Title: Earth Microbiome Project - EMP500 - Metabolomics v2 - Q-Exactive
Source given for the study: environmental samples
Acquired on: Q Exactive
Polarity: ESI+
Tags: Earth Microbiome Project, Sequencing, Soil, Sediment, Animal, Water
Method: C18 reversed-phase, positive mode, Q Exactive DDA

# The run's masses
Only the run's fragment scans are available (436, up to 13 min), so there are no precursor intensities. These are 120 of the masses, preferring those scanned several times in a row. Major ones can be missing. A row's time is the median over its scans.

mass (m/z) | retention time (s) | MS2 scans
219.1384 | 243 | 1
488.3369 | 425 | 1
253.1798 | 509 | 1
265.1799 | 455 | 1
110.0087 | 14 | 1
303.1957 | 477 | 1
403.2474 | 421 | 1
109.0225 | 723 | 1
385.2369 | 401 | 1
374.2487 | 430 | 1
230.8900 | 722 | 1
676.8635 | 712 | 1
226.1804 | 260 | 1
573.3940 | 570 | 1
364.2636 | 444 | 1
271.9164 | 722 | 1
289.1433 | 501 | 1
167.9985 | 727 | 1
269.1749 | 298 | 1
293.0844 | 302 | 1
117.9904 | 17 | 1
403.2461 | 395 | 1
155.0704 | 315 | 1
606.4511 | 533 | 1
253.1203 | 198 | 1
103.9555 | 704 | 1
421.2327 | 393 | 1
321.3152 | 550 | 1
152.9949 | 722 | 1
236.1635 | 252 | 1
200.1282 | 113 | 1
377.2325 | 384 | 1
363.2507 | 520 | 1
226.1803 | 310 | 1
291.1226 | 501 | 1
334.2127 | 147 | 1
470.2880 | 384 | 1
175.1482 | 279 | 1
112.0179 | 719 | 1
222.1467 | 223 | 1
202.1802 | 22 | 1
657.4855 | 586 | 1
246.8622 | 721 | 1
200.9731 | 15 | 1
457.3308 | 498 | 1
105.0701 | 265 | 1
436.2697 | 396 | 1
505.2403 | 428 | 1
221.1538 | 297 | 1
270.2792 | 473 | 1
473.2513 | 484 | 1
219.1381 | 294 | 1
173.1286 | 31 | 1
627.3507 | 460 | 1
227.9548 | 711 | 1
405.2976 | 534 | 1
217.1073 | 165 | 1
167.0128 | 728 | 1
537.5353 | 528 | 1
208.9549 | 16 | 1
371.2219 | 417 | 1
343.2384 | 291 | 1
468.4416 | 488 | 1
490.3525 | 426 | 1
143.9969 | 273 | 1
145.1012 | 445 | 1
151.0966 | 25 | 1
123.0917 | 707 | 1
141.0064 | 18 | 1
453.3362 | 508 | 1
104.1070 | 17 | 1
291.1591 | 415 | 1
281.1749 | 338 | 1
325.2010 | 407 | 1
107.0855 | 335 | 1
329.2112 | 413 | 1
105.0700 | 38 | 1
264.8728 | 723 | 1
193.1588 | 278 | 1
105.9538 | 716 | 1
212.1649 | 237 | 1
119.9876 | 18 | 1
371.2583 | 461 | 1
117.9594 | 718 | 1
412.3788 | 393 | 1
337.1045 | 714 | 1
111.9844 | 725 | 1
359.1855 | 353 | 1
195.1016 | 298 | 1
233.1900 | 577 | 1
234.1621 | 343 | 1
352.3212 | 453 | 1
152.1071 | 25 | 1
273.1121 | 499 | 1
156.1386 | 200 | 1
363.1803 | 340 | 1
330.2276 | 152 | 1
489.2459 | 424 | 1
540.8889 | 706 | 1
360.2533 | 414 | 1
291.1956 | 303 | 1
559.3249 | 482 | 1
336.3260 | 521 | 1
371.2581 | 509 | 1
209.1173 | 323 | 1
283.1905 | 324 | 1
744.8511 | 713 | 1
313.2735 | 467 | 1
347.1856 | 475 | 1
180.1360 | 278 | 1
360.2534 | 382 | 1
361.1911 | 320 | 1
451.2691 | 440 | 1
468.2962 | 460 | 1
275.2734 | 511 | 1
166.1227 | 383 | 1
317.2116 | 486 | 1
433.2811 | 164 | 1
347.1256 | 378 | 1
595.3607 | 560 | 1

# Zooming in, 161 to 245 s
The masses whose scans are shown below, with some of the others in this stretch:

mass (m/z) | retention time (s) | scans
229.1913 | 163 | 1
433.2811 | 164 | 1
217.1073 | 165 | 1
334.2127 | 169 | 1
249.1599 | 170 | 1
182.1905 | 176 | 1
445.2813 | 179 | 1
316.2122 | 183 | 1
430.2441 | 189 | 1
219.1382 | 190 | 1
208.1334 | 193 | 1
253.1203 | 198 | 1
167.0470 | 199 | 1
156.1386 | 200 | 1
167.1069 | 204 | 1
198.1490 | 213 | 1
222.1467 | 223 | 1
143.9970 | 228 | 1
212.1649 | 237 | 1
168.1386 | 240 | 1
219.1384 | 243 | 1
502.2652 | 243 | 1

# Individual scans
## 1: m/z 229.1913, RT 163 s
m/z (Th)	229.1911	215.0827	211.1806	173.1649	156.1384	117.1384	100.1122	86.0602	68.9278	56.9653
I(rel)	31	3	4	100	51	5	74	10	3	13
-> [M+H]+ of C12H24N2O2, probably N-[6-(propanoylamino)hexyl]propanamide, CCC(=O)NCCCCCCNC(=O)CC. (p = 0.74). Class: Carboxylic acids and derivatives.
Peak assignments:
229.1911 C12H25N2O2+ (precursor)
211.1806 C12H23N2O+ (loss of H2O)
173.1649 C9H21N2O+ (loss of C3H4O)
156.1384 C9H18NO+ (loss of C3H7NO)
117.1384 C6H17N2+
100.1122 C6H14N+
86.0602 C4H8NO+
Chance of each structure for C12H24N2O2 [M+H]+:
N-[6-(propanoylamino)hexyl]propanamide, CCC(=O)NCCCCCCNC(=O)CC: 0.74
none of these: 0.26

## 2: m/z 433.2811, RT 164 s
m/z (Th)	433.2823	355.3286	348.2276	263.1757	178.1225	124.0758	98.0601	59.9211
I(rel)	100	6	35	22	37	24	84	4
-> [M+H]+ of C23H36N4O4, probably O=C1CCCN1CCC(CC(CCN1CCCC1=O)N1CCCC1=O)N1CCCC1=O. (p = 0.70).
Peak assignments:
433.2823 C23H37N4O4+ (precursor)
348.2276 C19H30N3O3+ (loss of C4H7NO)
263.1757 C15H23N2O2+
178.1225 C11H16NO+
124.0758 C7H10NO+
98.0601 C5H8NO+
Chance of each structure for C23H36N4O4 [M+H]+:
O=C1CCCN1CCC(CC(CCN1CCCC1=O)N1CCCC1=O)N1CCCC1=O: 0.70
none of these: 0.30

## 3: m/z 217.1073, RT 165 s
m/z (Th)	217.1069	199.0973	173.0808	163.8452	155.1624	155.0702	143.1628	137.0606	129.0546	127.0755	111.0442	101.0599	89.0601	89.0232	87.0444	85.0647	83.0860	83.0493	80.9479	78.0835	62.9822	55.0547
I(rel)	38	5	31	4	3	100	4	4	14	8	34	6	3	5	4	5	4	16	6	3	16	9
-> Composition C10H17O5+; not identified further. (p = 0.99).
Peak assignments:
217.1069 C10H17O5+ (precursor)
199.0973 C10H15O4+ (loss of H2O)
173.0808 C8H13O4+ (loss of C2H4O)
155.0702 C8H11O3+ (loss of C2H6O2)
129.0546 C6H9O3+ (loss of C4H8O2)
127.0755 C7H11O2+ (loss of C3H6O3)
111.0442 C6H7O2+
101.0599 C5H9O2+
89.0232 C3H5O3+
85.0647 C5H9O+
83.0493 C5H7O+
55.0547 C4H7+

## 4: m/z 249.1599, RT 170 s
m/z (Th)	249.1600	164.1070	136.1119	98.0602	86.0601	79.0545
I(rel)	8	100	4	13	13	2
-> C14H21N2O2+; most likely C14H20N2O2 as [M+H]+. No structure assigned. (p = 0.84).
Peak assignments:
249.1600 C14H21N2O2+ (precursor)
164.1070 C10H14NO+ (loss of C4H7NO)
136.1119 C9H14N+
98.0602 C5H8NO+
86.0601 C4H8NO+

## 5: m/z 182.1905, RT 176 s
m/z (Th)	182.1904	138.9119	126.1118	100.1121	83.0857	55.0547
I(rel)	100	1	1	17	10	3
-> Composition C12H24N+; not identified further. (p = 1.00).
Peak assignments:
182.1904 C12H24N+ (precursor)
100.1121 C6H14N+ (loss of C6H10)
83.0857 C6H11+ (loss of C6H13N)
55.0547 C4H7+

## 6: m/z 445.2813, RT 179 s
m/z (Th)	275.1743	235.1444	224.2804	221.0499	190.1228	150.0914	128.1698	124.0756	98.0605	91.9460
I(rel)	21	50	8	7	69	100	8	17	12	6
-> Candidate ion formulas, none certain: C24H37N4O4+ 0.24. Small ions: 150.0914 C9H12NO+, 124.0756 C7H10NO+, 98.0605 C5H8NO+.

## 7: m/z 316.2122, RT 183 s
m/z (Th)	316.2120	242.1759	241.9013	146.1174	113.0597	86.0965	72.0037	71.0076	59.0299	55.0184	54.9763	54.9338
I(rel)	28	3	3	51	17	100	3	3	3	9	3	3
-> C16H30NO5+; most likely C16H29NO5 as [M+H]+. No structure assigned. A better scan would help confirm this. (p = 0.83).
Peak assignments:
316.2120 C16H30NO5+ (precursor)
146.1174 C7H16NO2+
113.0597 C6H9O2+
86.0965 C5H12N+
55.0184 C3H3O+
Chance of each structure for C16H29NO5 [M+H]+:
CC(C)CC(NC(=O)CCCCCCCCC(=O)O)C(=O)O (in silico): 0.08
CCC(C)C(NC(=O)CCCCCCCCC(=O)O)C(=O)O (in silico): 0.04
none of these: 0.88

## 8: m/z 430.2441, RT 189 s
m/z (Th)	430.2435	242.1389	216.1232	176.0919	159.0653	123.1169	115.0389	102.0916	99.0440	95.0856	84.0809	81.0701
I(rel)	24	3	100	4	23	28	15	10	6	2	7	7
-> [M+H]+ of C21H35NO8, probably COC(=O)CCC(=O)OCCN1C(C)(C)CC(OC(=O)CCC(=O)OC)CC1(C)C. (p = 0.78). Class: Carboxylic acids and derivatives.
Peak assignments:
430.2435 C21H36NO8+ (precursor)
216.1232 C10H18NO4+
159.0653 C7H11O4+
123.1169 C9H15+
115.0389 C5H7O3+
102.0916 C5H12NO+
99.0440 C5H7O2+
84.0809 C5H10N+ tetrahydropyridinium (piperidine type)
81.0701 C6H9+
Chance of each structure for C21H35NO8 [M+H]+:
COC(=O)CCC(=O)OCCN1C(C)(C)CC(OC(=O)CCC(=O)OC)CC1(C)C: 0.78
none of these: 0.22

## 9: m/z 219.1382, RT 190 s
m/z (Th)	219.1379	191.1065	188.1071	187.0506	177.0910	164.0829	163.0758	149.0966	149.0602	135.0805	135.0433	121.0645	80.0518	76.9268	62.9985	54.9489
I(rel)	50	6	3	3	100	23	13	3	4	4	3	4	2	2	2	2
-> Composition C14H19O2+; not identified further. Possibly formed in the source. (p = 0.99).
Peak assignments:
219.1379 C14H19O2+ (precursor)
191.1065 C12H15O2+ (loss of C2H4)
177.0910 C11H13O2+ (loss of C3H6)
164.0829 C10H12O2+•
163.0758 C10H11O2+ (loss of C4H8)
149.0602 C9H9O2+ (loss of C5H10)

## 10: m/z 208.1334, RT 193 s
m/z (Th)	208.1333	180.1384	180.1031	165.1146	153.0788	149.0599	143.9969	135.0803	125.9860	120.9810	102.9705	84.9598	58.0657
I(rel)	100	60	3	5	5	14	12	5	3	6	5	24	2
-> Ion formula probably C12H18NO2+. This ion alone may not settle the call. (p = 0.88).
Peak assignments:
208.1333 C12H18NO2+ (precursor)
180.1384 C11H18NO+ (loss of CO)
149.0599 C9H9O2+ (loss of C3H9N)
135.0803 C9H11O+ (loss of C3H7NO)

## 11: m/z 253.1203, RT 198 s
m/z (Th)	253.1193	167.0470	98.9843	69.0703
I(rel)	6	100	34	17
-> Ion formula probably C10H22O5P+. (p = 0.71). Class: Organic phosphoric acids and derivatives.
Peak assignments:
253.1193 C10H22O5P+ (precursor)
167.0470 C5H12O4P+ (loss of C5H10O)
98.9843 H4O4P+
69.0703 C5H9+
Chance of each structure for C10H21O5P [M+H]+:
CC(C)(CO)COP1(=O)OCC(C)(C)CO1 (in silico): 0.14
CCC(OP1(=O)OCC(C)(C)CO1)C(C)O: 0.07
none of these: 0.79

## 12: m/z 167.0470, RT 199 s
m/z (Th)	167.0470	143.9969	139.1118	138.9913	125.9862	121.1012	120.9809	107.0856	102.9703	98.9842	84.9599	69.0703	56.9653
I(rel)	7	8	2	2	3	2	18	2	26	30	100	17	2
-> Composition C5H12O4P+; not identified further. A better scan would help confirm this. Much of the strong signal is not assigned to this ion.

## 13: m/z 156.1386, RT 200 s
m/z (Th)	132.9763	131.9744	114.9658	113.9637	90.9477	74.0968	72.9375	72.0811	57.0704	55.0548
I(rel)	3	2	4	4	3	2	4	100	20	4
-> C9H18NO+; most likely C9H17NO as [M+H]+. No structure assigned. (p = 0.72).
Peak assignments:
72.0811 C4H10N+ (loss of C5H8O)
57.0704 C4H9+ (loss of C5H9NO)
55.0548 C4H7+

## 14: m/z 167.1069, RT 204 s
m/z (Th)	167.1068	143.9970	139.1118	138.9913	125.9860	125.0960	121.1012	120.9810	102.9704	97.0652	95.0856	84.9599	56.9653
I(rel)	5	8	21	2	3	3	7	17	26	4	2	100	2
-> Composition C10H15O2+; not identified further. Much of the strong signal is not assigned to this ion.

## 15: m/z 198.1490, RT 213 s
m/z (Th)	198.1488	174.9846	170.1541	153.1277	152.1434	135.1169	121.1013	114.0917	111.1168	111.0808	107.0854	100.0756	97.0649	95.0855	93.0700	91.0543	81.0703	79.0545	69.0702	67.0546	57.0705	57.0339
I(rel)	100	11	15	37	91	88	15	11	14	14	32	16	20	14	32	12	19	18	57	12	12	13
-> Composition C11H20NO2+; not identified further. (p = 1.00).
Peak assignments:
198.1488 C11H20NO2+ (precursor)
170.1541 C10H20NO+ (loss of CO)
153.1277 C10H17O+ (loss of CH3NO)
152.1434 C10H18N+ (loss of CH2O2)
135.1169 C10H15+ (loss of CH5NO2)
121.1013 C9H13+ (loss of C2H7NO2)
114.0917 C6H12NO+ (loss of C5H8O)
111.1168 C8H15+ (loss of C3H5NO2)
111.0808 C7H11O+ (loss of C4H9NO)
107.0854 C8H11+ (loss of C3H9NO2)
100.0756 C5H10NO+ (loss of C6H10O)
97.0649 C6H9O+
95.0855 C7H11+
93.0700 C7H9+
91.0543 C7H7+
81.0703 C6H9+
79.0545 C6H7+
69.0702 C5H9+
67.0546 C5H7+
57.0705 C4H9+
57.0339 C3H5O+

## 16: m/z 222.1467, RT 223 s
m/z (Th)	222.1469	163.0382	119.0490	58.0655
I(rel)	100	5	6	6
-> Ion formula probably C11H21NNaO2+. This ion alone may not settle the call.

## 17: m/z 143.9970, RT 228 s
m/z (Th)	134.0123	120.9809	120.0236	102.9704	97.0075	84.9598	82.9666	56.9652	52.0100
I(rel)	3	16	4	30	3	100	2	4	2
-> Probably not a sample metabolite as such: calcium adduct ion, CaC4H5N2Na+. (p = 0.80)

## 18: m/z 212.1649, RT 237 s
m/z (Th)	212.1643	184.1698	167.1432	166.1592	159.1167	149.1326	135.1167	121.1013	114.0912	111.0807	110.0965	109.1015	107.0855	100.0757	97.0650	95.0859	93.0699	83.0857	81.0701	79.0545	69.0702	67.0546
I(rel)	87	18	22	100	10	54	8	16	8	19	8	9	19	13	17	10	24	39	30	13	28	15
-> Composition C12H22NO2+; not identified further. (p = 1.00).
Peak assignments:
212.1643 C12H22NO2+ (precursor)
184.1698 C11H22NO+ (loss of CO)
167.1432 C11H19O+ (loss of CH3NO)
166.1592 C11H20N+ (loss of CH2O2)
159.1167 C12H15+ (loss of 2 H2O + NH3)
149.1326 C11H17+ (loss of CH5NO2)
135.1167 C10H15+ (loss of C2H7NO2)
121.1013 C9H13+ (loss of C3H9NO2)
114.0912 C6H12NO+ (loss of C6H10O)
111.0807 C7H11O+
110.0965 C7H12N+
109.1015 C8H13+
107.0855 C8H11+
100.0757 C5H10NO+
97.0650 C6H9O+
95.0859 C7H11+
93.0699 C7H9+
83.0857 C6H11+
81.0701 C6H9+
79.0545 C6H7+
69.0702 C5H9+
67.0546 C5H7+
Chance of each structure:
azacyclotridecane-2,13-dione, O=C1CCCCCCCCCCC(=O)N1 as [M+H]+: 0.16
12-amino-12-oxododecanoic acid, NC(=O)CCCCCCCCCCC(=O)O as [M+H-H2O]+ (in silico): 0.09
none of these: 0.75

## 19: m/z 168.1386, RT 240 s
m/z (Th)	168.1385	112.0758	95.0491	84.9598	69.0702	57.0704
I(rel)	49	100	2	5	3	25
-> C10H18NO+; most likely C10H17NO as [M+H]+. No structure assigned. (p = 0.87).
Peak assignments:
168.1385 C10H18NO+ (precursor)
112.0758 C6H10NO+ (loss of C4H8)
57.0704 C4H9+

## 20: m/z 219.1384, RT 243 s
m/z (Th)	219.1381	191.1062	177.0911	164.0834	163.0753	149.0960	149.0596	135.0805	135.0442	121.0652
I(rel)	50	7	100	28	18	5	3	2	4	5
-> Composition C14H19O2+; not identified further. (p = 0.99).
Peak assignments:
219.1381 C14H19O2+ (precursor)
191.1062 C12H15O2+ (loss of C2H4)
177.0911 C11H13O2+ (loss of C3H6)
164.0834 C10H12O2+•
163.0753 C10H11O2+ (loss of C4H8)
149.0960 C10H13O+ (loss of C4H6O)
121.0652 C8H9O+ (loss of C6H10O)
Chance of each structure for C14H18O2 [M+H]+:
2,2,7,7-tetramethyl-3,6-dihydrofuro[3,2-g][1]benzofuran, CC1(C)Cc2ccc3c(c2O1)OC(C)(C)C3: 0.06
3,8-dimethyl-2,3,4,7,8,9-hexahydropyrano[2,3-g]chromene, CC1COc2cc3c(cc2C1)OCC(C)C3: 0.05
2,2-dimethyl-7-(2-methylprop-2-enoxy)-3H-1-benzofuran, C=C(C)COc1cccc2c1OC(C)(C)C2: 0.04
none of these: 0.85

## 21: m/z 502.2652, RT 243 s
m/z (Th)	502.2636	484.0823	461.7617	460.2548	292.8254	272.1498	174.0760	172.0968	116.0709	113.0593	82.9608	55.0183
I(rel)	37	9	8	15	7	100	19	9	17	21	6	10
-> Candidate ion formulas, none certain: C24H40NO10+ 0.70; C25H44NO5S2+ 0.15. Assuming C24H40NO10+: assigned product ions: 460.2548 C22H38NO9+, 272.1498 C13H22NO5+, 174.0760 C7H12NO4+, 172.0968 C8H14NO3+, 113.0593 C6H9O2+, 55.0183 C3H3O+. Losses from the precursor: C2H2O to 460.2548.

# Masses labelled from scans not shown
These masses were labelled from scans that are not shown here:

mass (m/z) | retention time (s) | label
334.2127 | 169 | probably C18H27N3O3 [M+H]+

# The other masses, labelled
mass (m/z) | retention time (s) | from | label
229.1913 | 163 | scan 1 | likely N-[6-(propanoylamino)hexyl]propanamide, C12H24N2O2 [M+H]+
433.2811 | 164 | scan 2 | likely O=C1CCCN1CCC(CC(CCN1CCCC1=O)N1CCCC1=O)N1CCCC1=O, C23H36N4O4 [M+H]+, usually a lab contaminant
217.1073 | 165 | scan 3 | C10H17O5+
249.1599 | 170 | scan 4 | probably C14H20N2O2 [M+H]+
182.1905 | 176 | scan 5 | C12H24N+
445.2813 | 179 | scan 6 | unassigned
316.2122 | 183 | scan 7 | probably C16H29NO5 [M+H]+
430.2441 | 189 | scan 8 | likely COC(=O)CCC(=O)OCCN1C(C)(C)CC(OC(=O)CCC(=O)OC)CC1(C)C, C21H35NO8 [M+H]+, usually a lab contaminant
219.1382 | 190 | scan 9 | C14H19O2+
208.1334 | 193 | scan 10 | tentatively C12H18NO2+
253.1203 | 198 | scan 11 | tentatively C10H22O5P+
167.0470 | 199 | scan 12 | probably C5H12O4P+ (the spectrum may be mixed)
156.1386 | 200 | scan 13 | probably C9H17NO [M+H]+
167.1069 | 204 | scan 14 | probably C10H15O2+ (the spectrum may be mixed)
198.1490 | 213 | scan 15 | C11H20NO2+
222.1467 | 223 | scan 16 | tentatively C11H21NNaO2+
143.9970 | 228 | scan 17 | probably a calcium adduct ion
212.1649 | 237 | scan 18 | C12H22NO2+
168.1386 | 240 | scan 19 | probably C10H17NO [M+H]+
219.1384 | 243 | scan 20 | C14H19O2+
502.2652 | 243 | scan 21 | unassigned